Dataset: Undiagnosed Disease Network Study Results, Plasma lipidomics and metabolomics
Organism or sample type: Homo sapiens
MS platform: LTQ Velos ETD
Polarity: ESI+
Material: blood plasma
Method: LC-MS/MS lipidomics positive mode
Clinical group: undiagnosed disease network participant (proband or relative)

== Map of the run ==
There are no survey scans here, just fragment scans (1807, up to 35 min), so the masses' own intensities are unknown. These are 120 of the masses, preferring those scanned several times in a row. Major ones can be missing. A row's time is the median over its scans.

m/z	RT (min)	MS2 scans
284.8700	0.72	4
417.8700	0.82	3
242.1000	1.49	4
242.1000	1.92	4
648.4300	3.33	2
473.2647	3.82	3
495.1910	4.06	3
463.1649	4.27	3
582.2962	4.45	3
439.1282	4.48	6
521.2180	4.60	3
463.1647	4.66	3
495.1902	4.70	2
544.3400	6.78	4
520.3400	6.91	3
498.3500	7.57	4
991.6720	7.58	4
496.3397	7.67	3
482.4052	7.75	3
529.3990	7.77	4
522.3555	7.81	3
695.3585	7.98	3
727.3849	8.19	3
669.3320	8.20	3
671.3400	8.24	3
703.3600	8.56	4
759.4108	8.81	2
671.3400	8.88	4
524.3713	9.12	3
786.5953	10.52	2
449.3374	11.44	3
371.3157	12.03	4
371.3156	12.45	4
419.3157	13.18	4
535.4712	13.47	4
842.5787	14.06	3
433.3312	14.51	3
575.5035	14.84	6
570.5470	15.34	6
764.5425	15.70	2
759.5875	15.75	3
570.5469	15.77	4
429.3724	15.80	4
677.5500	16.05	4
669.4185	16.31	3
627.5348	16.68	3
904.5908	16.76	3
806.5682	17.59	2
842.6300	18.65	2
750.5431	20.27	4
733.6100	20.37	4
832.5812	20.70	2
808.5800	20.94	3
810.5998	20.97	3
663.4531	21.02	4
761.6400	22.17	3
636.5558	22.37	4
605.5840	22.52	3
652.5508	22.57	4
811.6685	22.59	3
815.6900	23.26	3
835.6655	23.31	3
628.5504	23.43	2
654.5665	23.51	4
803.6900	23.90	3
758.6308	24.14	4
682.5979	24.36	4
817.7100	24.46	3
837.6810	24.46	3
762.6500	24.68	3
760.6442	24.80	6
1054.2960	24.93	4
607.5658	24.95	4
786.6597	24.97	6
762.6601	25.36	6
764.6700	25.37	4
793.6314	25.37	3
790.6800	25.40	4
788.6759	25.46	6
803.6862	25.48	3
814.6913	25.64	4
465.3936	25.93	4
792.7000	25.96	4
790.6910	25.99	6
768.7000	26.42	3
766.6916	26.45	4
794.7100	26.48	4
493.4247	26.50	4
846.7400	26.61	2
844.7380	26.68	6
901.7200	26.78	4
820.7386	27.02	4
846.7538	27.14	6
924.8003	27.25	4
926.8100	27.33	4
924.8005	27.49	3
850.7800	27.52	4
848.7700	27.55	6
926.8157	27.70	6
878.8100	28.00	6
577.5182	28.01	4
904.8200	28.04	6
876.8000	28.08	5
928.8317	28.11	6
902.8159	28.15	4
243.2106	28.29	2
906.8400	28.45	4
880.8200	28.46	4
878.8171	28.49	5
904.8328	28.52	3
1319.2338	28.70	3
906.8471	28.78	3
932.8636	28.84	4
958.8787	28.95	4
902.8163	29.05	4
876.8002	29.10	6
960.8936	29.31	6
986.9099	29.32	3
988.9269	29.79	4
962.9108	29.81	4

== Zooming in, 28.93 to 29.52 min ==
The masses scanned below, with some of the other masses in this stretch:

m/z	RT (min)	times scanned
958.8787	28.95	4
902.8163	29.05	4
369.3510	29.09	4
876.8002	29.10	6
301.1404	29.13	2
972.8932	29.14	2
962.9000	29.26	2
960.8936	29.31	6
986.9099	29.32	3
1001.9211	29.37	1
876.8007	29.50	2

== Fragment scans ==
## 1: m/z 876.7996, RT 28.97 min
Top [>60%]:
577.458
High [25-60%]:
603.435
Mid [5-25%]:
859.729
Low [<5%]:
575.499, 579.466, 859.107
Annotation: Best ion formula, uncertain: C55H106NO6+. A better scan would help confirm this. Much of the strong signal is not assigned to this ion.

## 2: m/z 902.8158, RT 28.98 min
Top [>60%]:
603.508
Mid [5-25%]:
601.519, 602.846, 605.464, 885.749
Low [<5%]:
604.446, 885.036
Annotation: The ion is C57H108NO6+. A better scan would help confirm this. Much of the strong signal is not assigned to this ion.

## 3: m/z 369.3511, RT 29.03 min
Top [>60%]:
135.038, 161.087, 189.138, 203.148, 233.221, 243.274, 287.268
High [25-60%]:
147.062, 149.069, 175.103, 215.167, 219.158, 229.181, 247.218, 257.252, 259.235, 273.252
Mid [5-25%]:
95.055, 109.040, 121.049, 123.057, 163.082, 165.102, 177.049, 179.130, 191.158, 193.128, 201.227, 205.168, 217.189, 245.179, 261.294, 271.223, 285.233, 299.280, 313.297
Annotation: Best ion formula, uncertain: C27H45+. A better scan would help confirm this. Much of the strong signal is not assigned to this ion.

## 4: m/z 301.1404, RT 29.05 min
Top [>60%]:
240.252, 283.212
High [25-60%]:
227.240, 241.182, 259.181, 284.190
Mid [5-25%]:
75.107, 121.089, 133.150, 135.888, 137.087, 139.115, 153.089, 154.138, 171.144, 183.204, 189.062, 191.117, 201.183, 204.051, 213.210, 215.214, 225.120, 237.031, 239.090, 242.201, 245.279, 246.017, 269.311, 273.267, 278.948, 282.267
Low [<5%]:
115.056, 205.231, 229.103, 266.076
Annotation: Best ion formula, uncertain: C16H22NaO4+. A better scan would help confirm this. Much of the strong signal is not assigned to this ion.

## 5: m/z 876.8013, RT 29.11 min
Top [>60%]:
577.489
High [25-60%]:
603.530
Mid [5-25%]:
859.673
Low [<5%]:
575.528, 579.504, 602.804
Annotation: The ion is C55H106NO6+. A better scan would help confirm this. Much of the strong signal is not assigned to this ion.

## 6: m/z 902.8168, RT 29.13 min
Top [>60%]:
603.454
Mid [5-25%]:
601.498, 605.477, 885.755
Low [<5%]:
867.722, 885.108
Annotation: Best ion formula, uncertain: C57H108NO6+. Much of the strong signal is not assigned to this ion.

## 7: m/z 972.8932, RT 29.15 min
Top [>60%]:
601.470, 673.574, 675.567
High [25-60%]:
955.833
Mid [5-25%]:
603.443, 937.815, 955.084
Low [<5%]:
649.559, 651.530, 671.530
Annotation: Best ion formula, uncertain: C62H118NO6+. Much of the strong signal is not assigned to this ion.

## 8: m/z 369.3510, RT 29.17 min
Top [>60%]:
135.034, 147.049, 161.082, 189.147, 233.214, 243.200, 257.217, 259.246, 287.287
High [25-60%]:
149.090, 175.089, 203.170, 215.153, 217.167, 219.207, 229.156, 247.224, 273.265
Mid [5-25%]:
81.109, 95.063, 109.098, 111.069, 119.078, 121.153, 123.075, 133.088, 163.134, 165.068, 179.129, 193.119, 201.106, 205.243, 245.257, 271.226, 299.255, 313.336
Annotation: The ion is C27H45+. A better scan would help confirm this. Much of the strong signal is not assigned to this ion.

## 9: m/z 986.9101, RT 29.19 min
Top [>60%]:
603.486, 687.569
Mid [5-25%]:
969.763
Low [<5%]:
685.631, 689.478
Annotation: Best ion formula, uncertain: C63H120NO6+. Much of the strong signal is not assigned to this ion.

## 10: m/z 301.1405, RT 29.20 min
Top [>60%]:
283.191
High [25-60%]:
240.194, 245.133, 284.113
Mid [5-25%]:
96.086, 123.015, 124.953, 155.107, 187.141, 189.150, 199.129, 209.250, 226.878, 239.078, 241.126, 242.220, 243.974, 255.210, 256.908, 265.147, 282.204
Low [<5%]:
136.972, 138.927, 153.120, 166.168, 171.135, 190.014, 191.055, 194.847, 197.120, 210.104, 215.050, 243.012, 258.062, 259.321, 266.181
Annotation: Best ion formula, uncertain: C16H22NaO4+. A better scan would help confirm this. Much of the strong signal is not assigned to this ion.

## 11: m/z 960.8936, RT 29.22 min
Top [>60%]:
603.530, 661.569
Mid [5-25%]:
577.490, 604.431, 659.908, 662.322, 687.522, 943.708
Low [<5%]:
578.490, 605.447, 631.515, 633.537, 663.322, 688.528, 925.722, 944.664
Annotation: Best ion formula, uncertain: C61H118NO6+.

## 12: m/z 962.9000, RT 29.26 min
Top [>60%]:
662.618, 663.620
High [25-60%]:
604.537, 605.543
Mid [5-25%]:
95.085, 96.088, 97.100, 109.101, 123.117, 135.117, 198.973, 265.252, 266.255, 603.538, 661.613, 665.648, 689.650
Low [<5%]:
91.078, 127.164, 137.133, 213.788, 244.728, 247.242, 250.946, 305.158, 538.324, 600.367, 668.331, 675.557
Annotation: Best ion formula, uncertain: C61H118NO6+. The selected precursor is its M+2 isotope peak.

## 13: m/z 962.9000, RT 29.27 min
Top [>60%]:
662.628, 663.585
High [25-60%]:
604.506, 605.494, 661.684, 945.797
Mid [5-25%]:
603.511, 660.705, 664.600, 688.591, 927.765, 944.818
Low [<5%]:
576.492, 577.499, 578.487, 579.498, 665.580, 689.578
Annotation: The ion is C61H118NO6+. The selected precursor is its M+2 isotope peak.

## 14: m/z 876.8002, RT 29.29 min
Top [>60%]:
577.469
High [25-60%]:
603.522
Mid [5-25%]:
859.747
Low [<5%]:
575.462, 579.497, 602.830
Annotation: Best ion formula, uncertain: C55H106NO6+. A better scan would help confirm this. Estimated probability 0.74.
Assigned peaks: 577.469: C35H63NO5+• | 579.497: C36H67O5+ | 603.522: C38H69NO4+•

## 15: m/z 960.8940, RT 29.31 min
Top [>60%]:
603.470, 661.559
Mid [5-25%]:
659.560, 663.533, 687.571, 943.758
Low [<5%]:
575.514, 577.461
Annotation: Best ion formula, uncertain: C61H118NO6+.

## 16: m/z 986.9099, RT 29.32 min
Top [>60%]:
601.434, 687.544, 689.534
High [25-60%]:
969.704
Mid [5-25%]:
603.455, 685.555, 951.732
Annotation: Best ion formula, uncertain: C63H120NO6+. Much of the strong signal is not assigned to this ion.

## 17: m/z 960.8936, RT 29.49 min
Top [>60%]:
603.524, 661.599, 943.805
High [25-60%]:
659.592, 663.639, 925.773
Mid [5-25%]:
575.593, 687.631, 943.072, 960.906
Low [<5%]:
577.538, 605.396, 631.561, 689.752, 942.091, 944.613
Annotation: The ion is C61H118NO6+.

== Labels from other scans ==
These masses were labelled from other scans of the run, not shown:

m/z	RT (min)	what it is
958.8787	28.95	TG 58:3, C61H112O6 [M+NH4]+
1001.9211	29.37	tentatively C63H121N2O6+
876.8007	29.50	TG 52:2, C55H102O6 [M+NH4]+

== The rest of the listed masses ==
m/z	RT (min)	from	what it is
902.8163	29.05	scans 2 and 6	probably C57H108NO6+ (the spectrum may be mixed)
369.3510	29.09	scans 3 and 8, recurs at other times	tentatively C27H45+ (the spectrum may be mixed) (perhaps background, or a peak's tail)
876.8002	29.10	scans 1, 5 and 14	tentatively C55H106NO6+ (the spectrum may be mixed)
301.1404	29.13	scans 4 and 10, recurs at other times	tentatively C16H22NaO4+ (the spectrum may be mixed) (perhaps background, or a peak's tail)
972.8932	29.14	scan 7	tentatively C62H118NO6+ (the spectrum may be mixed)
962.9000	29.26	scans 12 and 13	perhaps an isotope peak of C61H118NO6+
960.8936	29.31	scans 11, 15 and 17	tentatively C61H118NO6+
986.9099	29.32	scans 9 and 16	tentatively C63H120NO6+ (the spectrum may be mixed)